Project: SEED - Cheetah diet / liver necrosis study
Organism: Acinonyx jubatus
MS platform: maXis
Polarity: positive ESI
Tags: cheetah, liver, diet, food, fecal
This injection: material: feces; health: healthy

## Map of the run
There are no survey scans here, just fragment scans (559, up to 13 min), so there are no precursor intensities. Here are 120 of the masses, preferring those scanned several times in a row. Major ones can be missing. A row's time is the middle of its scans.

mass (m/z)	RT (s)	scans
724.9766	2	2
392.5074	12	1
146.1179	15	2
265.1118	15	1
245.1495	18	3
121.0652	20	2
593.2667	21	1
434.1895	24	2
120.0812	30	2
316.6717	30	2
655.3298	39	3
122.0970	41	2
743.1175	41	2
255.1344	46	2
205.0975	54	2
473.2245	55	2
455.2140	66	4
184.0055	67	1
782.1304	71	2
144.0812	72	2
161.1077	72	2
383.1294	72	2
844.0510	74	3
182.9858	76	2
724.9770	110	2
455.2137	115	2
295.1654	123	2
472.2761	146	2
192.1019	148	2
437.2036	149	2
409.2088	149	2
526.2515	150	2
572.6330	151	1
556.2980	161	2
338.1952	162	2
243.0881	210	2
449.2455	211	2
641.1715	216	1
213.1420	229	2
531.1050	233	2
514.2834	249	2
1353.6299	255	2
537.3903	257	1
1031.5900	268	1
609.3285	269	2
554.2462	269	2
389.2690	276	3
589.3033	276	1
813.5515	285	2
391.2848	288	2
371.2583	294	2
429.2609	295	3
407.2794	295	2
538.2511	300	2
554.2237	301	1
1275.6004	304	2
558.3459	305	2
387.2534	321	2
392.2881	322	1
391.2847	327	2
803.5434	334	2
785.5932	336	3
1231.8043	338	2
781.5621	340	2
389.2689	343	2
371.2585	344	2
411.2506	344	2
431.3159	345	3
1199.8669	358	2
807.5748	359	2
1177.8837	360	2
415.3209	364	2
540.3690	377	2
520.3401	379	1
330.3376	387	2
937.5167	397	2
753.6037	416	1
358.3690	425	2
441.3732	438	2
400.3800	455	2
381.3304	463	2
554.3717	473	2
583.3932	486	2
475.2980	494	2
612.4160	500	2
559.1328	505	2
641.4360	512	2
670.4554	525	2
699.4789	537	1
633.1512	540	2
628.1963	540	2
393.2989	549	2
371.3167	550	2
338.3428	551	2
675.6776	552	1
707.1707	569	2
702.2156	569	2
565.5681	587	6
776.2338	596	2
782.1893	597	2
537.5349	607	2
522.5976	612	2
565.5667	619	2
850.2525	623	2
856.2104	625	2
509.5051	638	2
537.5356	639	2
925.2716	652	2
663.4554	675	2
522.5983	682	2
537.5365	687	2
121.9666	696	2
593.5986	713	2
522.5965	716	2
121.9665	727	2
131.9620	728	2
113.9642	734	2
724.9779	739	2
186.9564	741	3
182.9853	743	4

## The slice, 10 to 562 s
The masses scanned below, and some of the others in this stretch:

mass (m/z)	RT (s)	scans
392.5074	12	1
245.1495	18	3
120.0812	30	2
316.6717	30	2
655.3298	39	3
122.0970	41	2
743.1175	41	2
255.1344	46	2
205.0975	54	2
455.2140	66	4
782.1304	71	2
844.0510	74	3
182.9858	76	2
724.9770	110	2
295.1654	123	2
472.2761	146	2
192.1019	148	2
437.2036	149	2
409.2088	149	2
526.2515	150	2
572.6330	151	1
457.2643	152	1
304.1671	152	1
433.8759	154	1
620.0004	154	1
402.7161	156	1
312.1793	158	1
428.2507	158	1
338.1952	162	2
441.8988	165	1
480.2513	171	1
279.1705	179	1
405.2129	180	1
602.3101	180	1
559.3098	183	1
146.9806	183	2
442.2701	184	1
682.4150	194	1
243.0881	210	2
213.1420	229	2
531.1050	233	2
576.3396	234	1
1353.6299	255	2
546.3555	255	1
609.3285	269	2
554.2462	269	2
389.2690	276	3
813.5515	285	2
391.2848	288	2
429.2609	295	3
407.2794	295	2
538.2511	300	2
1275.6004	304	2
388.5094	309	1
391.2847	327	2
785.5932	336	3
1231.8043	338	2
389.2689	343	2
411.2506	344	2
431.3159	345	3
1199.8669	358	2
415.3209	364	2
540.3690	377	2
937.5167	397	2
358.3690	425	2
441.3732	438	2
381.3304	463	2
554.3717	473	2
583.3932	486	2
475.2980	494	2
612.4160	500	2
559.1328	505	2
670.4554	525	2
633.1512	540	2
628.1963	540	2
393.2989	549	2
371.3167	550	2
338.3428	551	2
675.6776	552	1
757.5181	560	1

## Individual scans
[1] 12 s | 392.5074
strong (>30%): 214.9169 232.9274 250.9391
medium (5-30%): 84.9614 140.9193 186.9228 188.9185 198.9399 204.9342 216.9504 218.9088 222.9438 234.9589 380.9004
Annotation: Reads as inorganic or metal-containing ion.

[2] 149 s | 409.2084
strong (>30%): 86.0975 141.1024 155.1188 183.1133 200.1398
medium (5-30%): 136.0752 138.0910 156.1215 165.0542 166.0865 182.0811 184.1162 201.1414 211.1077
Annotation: [M+H]+ of C19H28N4O6; a weak lead is Asn-Leu-Tyr, CC(C)CC(NC(=O)C(N)CC(N)=O)C(=O)NC(Cc1ccc(O)cc1)C(=O)O or something close to it. Likely class: Polypeptides.
Peak assignments:
211.1077: C10H15N2O3+
200.1398: C9H18N3O2+
183.1133: C9H15N2O2+
182.0811: C9H12NO3+
166.0865: C9H12NO2+
155.1188: C8H15N2O+
141.1024: C7H13N2O+
138.0910: C8H12NO+
86.0975: C5H12N+
Ranked candidates for C19H28N4O6 [M+H]+:
Asn-Leu-Tyr, CC(C)CC(NC(=O)C(N)CC(N)=O)C(=O)NC(Cc1ccc(O)cc1)C(=O)O (0.42)
Asn-Ile-Tyr, CCC(C)C(NC(=O)C(N)CC(N)=O)C(=O)NC(Cc1ccc(O)cc1)C(=O)O (0.10)
other (0.48)

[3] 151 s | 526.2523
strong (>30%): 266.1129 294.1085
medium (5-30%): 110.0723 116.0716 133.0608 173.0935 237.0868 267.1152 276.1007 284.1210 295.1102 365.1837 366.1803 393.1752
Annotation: No formula scored well. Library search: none.

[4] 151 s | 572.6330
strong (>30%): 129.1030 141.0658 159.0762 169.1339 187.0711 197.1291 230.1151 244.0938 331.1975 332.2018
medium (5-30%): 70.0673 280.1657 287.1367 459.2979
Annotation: By mass alone: 169.1339 C9H17N2O+, 141.0658 C6H9N2O2+, 129.1030 C6H13N2O+. No formula scored well. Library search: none.

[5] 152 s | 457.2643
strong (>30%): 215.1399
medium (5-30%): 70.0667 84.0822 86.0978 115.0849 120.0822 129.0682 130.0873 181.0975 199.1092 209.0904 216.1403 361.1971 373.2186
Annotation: Ion formula probably C21H37N4O7+. A better scan would help confirm this.
Peak assignments:
361.1971: C16H29N2O7+ (C5H8N2 lost)
215.1399: C10H19N2O3+
199.1092: C9H15N2O3+
181.0975: C9H13N2O2+
130.0873: C6H12NO2+

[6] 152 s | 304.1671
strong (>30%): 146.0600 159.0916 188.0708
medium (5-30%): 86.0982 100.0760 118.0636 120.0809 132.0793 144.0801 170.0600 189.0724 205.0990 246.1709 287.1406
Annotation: [M+H]+ of C16H21N3O3; a weak lead is Val-trp, CC(C)C(N)C(=O)NC(Cc1c[nH]c2ccccc12)C(=O)O or something close to it. Likely class: Carboxylic acids and derivatives.
Peak assignments:
287.1406: C16H19N2O3+ (NH3 lost)
188.0708: C11H10NO2+
170.0600: C11H8NO+
159.0916: C10H11N2+
146.0600: C9H8NO+
120.0809: C8H10N+
100.0760: C5H10NO+

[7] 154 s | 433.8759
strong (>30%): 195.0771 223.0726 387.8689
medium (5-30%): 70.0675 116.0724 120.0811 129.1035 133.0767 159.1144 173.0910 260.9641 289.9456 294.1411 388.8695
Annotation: By mass alone: 133.0767 C8H9N2+, 120.0811 C8H10N+. No formula scored well. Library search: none.

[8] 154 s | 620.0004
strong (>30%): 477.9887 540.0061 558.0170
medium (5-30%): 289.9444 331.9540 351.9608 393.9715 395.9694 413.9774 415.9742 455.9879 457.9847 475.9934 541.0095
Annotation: Reads as inorganic or metal-containing ion.

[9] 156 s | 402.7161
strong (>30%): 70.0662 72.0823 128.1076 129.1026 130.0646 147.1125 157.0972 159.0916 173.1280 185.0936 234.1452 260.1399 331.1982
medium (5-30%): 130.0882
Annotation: By mass alone: 159.0916 C10H11N2+, 129.1026 C6H13N2O+, 128.1076 C7H14NO+. No formula scored well. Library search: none.

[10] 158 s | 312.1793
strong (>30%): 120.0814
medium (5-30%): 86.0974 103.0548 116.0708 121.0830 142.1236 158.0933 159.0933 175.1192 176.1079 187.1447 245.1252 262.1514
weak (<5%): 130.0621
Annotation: By mass alone: 142.1236 C8H16NO+, 120.0814 C8H10N+, 116.0708 C5H10NO2+, 103.0548 C8H7+. No formula scored well. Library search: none.

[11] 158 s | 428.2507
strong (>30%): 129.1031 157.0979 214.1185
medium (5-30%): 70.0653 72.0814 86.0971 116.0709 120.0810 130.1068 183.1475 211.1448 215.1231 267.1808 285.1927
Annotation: [M+H]+ of C19H33N5O6; a weak lead is CC(C)C(NC(=O)CN)C(=O)NCC(=O)NC(C(=O)N1CCCC1C(=O)O)C(C)C or something close to it. Likely class: Polypeptides.
Peak assignments:
285.1927: C13H25N4O3+
267.1808: C12H27O6+
214.1185: C9H16N3O3+
211.1448: C11H19N2O2+
157.0979: C7H13N2O2+
129.1031: C6H13N2O+
120.0810: C8H10N+
116.0709: C5H10NO2+
86.0971: C5H12N+
72.0814: C4H10N+
70.0653: C4H8N+

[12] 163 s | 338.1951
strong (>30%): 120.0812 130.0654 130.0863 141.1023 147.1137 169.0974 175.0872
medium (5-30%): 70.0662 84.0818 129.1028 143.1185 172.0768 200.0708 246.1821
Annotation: By mass alone: 147.1137 C6H15N2O2+, 143.1185 C7H15N2O+, 141.1023 C7H13N2O+, 130.0863 C6H12NO2+, 130.0654 C9H8N+, 129.1028 C6H13N2O+, 120.0812 C8H10N+. No formula scored well. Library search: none.

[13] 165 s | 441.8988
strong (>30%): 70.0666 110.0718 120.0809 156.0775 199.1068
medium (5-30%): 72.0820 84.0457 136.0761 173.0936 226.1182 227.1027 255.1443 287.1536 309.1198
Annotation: By mass alone: 156.0775 C6H10N3O2+, 136.0761 C8H10NO+, 120.0809 C8H10N+, 110.0718 C5H8N3+. No formula scored well. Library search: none.

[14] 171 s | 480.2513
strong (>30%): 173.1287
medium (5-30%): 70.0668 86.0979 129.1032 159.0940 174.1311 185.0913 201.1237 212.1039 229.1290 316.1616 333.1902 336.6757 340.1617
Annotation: By mass alone: 173.1287 C8H17N2O2+, 129.1032 C6H13N2O+. No formula scored well. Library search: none.

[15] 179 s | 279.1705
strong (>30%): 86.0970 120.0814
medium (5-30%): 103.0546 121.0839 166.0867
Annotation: [M+H]+ of C15H22N2O3; a weak lead is H-Phe-Leu-OH, CC(C)CC(NC(=O)C(N)Cc1ccccc1)C(=O)O or something close to it. Likely class: Carboxylic acids and derivatives.
Peak assignments:
166.0867: C9H12NO2+
120.0814: C8H10N+
103.0546: C8H7+
86.0970: C5H12N+

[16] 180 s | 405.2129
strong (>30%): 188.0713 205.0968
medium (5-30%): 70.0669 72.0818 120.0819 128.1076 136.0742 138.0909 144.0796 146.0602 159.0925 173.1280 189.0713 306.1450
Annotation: Likely CC(C)C(N)C(=O)NC(C(=O)NC(Cc1c[nH]c2ccccc12)C(=O)O)C(C)O or a close isomer (C20H28N4O5, [M+H]+). Likely class: Polypeptides.
Peak assignments:
306.1450: C15H20N3O4+ (C5H9NO lost)
205.0968: C11H13N2O2+
189.0713: C15H9+
188.0713: C11H10NO2+
173.1280: C8H17N2O2+
159.0925: C10H11N2+
146.0602: C9H8NO+
138.0909: C8H12NO+
128.1076: C7H14NO+
120.0819: C8H10N+
72.0818: C4H10N+

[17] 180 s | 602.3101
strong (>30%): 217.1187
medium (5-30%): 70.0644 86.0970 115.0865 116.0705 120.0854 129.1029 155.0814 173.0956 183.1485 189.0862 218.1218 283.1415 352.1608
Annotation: By mass alone: 129.1029 C6H13N2O+, 116.0705 C5H10NO2+, 115.0865 C5H11N2O+, 86.0970 C5H12N+. No formula scored well. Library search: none.

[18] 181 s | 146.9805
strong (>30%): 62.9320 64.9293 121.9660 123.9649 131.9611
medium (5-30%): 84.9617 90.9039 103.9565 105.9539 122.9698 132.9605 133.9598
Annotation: Reads as inorganic or metal-containing ion.

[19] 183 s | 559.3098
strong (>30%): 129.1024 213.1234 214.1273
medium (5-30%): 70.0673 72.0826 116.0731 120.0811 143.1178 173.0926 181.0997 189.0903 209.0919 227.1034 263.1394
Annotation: C24H43N6O9+; most likely C24H42N6O9 as [M+H]+. No structure assigned. A better scan would help confirm this.
Peak assignments:
263.1394: C14H19N2O3+
227.1034: C10H15N2O4+
213.1234: C10H17N2O3+
209.0919: C10H13N2O3+
189.0903: C10H11N3O+•
173.0926: C7H13N2O3+
143.1178: C7H15N2O+
129.1024: C6H13N2O+
120.0811: C8H10N+

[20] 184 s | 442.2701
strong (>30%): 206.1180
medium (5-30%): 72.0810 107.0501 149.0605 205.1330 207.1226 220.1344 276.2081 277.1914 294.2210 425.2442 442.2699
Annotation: C25H36N3O4+; most likely C25H35N3O4 as [M+H]+. No structure assigned. Likely class: Phenols.
Peak assignments:
442.2699: C25H36N3O4+ (precursor)
425.2442: C25H33N2O4+ (NH3 lost)
277.1914: C16H25N2O2+
276.2081: C16H26N3O+
220.1344: C13H18NO2+
206.1180: C12H16NO2+
149.0605: C9H9O2+
107.0501: C7H7O+
72.0810: C4H10N+
Ranked candidates for C25H35N3O4 [M+H]+:
NCCCCN(CCCNC(=O)CCc1ccc(O)cc1)C(=O)CCc1ccc(O)cc1 (in silico) (0.11)
O=C(CCc1ccc(O)cc1)NCCCCNCCCNC(=O)CCc1ccc(O)cc1 (in silico) (0.05)
other (0.84)

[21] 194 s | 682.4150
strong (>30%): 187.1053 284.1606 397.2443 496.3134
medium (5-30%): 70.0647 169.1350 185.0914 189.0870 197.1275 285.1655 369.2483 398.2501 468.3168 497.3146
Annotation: C32H56N7O9+; most likely C32H55N7O9 as [M+H]+. No structure assigned. Likely class: Polypeptides.
Peak assignments:
496.3134: C24H42N5O6+
284.1606: C13H22N3O4+
197.1275: C8H15N5O+•
189.0870: C7H13N2O4+
185.0914: C6H11N5O2+•
169.1350: C9H17N2O+
70.0647: C4H8N+

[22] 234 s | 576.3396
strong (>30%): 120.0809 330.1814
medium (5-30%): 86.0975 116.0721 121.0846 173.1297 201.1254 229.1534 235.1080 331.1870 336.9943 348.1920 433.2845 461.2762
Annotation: C29H46N5O7+; most likely C29H45N5O7 as [M+H]+. No structure assigned. Likely class: Polypeptides.
Peak assignments:
461.2762: C24H37N4O5+
348.1920: C18H26N3O4+
330.1814: C18H24N3O3+
235.1080: C12H15N2O3+
173.1297: C8H17N2O2+
120.0809: C8H10N+
86.0975: C5H12N+
Ranked candidates for C29H45N5O7 [M+H]+:
CCC(C)C(NC(=O)C(CC(C)C)NC(=O)C(CO)NC(=O)C(N)Cc1ccccc1)C(=O)N1CCCC1C(=O)O (in silico) (0.06)
CCC(C)C(NC(=O)C(N)Cc1ccccc1)C(=O)NC(CO)C(=O)NC(C(=O)N1CCCC1C(=O)O)C(C)CC (in silico) (0.04)
other (0.90)

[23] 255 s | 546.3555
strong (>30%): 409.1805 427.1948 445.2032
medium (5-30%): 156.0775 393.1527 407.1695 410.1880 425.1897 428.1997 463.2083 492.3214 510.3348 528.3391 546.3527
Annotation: Ion formula probably C30H48N3O6+. A better scan would help confirm this. Much of the strong signal is not assigned to this ion.

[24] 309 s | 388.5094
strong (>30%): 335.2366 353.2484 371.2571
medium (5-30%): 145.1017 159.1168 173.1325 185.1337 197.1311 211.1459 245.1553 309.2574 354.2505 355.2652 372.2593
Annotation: By mass alone: 173.1325 C13H17+, 159.1168 C12H15+, 145.1017 C11H13+. No formula scored well. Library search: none.

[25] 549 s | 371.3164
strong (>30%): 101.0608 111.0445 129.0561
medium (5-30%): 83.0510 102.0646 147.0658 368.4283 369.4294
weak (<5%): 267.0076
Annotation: [M+H]+ of C22H42O4, probably Di(2-ethylhexyl) adipate, CCCCC(CC)COC(=O)CCCCC(=O)OCC(CC)CCCC. Likely class: Fatty Acyls. A better scan would help confirm this.
Peak assignments:
147.0658: C6H11O4+
111.0445: C6H7O2+
101.0608: C5H9O2+
Ranked candidates for C22H42O4 [M+H]+:
Di(2-ethylhexyl) adipate, CCCCC(CC)COC(=O)CCCCC(=O)OCC(CC)CCCC (0.80)
other (0.20)

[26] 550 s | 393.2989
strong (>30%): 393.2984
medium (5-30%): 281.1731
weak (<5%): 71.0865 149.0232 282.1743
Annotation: Elutes with scan 25, and together they fit one molecule, C22H42O4, as [M+H]+ there and [M+Na]+ here. So this ion is probably C22H42NaO4+.
Peak assignments:
393.2984: C22H42NaO4+ (precursor)
281.1731: C14H26NaO4+
71.0865: C5H11+
Ranked candidates for C22H42O4 [M+Na]+:
Di(2-ethylhexyl) adipate, CCCCC(CC)COC(=O)CCCCC(=O)OCC(CC)CCCC (0.44)
Dioctyl adipate, CCCCCCCCOC(=O)CCCCC(=O)OCCCCCCCC (0.20)
bis(6-methylheptyl) hexanedioate, CC(C)CCCCCOC(=O)CCCCC(=O)OCCCCCC(C)C (0.05)
other (0.31)

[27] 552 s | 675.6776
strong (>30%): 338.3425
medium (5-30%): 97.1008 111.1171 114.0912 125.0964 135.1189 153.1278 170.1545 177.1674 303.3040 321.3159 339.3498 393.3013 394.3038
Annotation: The ion is C44H87N2O2+. Likely class: Fatty Acyls.
Peak assignments:
338.3425: C22H44NO+
321.3159: C22H41O+
170.1545: C10H20NO+
153.1278: C10H17O+
125.0964: C8H13O+
114.0912: C6H12NO+
111.1171: C8H15+
97.1008: C7H13+

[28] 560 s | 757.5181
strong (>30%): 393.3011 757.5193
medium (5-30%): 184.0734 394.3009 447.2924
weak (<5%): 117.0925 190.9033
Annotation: Formula candidates: C45H74O7P+ 0.18. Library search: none.

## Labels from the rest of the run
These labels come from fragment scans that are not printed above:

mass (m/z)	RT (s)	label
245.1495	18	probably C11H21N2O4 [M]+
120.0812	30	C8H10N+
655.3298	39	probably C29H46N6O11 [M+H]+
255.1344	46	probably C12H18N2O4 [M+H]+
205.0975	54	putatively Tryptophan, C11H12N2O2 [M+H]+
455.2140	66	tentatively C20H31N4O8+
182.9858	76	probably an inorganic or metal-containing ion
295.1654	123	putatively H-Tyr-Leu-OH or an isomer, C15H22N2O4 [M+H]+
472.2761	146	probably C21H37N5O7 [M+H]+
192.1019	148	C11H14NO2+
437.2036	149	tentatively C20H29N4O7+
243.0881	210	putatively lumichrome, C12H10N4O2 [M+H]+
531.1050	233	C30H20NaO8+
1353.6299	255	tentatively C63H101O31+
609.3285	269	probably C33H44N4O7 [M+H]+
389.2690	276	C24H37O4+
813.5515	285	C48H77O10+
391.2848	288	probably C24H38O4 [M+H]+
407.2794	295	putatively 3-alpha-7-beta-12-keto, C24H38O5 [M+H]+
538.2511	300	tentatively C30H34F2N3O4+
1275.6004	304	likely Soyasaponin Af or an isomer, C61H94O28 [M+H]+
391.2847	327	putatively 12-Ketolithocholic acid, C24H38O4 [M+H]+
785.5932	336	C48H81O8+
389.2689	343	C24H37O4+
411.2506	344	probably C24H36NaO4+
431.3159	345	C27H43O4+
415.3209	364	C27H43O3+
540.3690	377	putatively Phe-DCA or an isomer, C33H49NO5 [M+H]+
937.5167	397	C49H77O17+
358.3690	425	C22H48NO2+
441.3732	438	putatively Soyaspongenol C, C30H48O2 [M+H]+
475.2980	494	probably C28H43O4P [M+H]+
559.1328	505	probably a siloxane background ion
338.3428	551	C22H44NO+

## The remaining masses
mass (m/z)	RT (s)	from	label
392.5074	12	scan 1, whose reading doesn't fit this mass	unassigned
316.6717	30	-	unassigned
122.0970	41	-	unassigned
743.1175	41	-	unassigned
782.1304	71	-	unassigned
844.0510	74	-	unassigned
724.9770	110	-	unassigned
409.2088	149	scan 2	tentatively Asn-Leu-Tyr or an isomer, C19H28N4O6 [M+H]+
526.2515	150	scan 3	unassigned
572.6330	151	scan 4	unassigned
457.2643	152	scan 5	tentatively C21H37N4O7+
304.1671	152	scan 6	tentatively Val-trp or an isomer, C16H21N3O3 [M+H]+
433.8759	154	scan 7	unassigned
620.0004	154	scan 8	probably an inorganic or metal-containing ion
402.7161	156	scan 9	unassigned
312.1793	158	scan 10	unassigned
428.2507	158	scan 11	tentatively CC(C)C(NC(=O)CN)C(=O)NCC(=O)NC(C(=O)N1CCCC1C(=O)O)C(C)C or an isomer, C19H33N5O6 [M+H]+
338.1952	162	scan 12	unassigned
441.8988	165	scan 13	unassigned
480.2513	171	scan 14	unassigned
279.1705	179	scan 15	tentatively H-Phe-Leu-OH or an isomer, C15H22N2O3 [M+H]+
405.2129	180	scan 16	likely CC(C)C(N)C(=O)NC(C(=O)NC(Cc1c[nH]c2ccccc12)C(=O)O)C(C)O or an isomer, C20H28N4O5 [M+H]+
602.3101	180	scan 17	unassigned
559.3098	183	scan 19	probably C24H42N6O9 [M+H]+
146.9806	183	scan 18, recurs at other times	probably an inorganic or metal-containing ion (perhaps background, or a peak's tail)
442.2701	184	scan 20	probably C25H35N3O4 [M+H]+
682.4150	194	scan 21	probably C32H55N7O9 [M+H]+
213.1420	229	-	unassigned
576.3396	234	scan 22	probably C29H45N5O7 [M+H]+
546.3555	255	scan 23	tentatively C30H48N3O6+ (the spectrum may be mixed)
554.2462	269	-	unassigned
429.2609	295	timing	probably [M+Na]+ of the molecule that gives 407.2794 (putatively 3-alpha-7-beta-12-keto)
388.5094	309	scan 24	unassigned
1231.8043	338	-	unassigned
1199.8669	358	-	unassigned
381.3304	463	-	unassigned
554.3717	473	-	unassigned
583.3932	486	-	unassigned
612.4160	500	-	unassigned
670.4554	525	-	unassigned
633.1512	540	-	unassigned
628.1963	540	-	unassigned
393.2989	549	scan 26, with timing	probably [M+Na]+ of the molecule that gives 371.3167 (likely Di(2-ethylhexyl) adipate), usually a lab contaminant
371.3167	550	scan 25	likely Di(2-ethylhexyl) adipate, C22H42O4 [M+H]+, usually a lab contaminant
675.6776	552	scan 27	C44H87N2O2+
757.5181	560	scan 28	unassigned

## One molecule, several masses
- At 295 s, 2 masses probably come from one molecule, putatively 3-alpha-7-beta-12-keto (C24H38O5): 407.2794 [M+H]+ and 429.2609 [M+Na]+.
- At 550 s, 2 masses probably come from one molecule, likely Di(2-ethylhexyl) adipate (C22H42O4), usually a lab contaminant: 371.3167 [M+H]+ and 393.2989 [M+Na]+.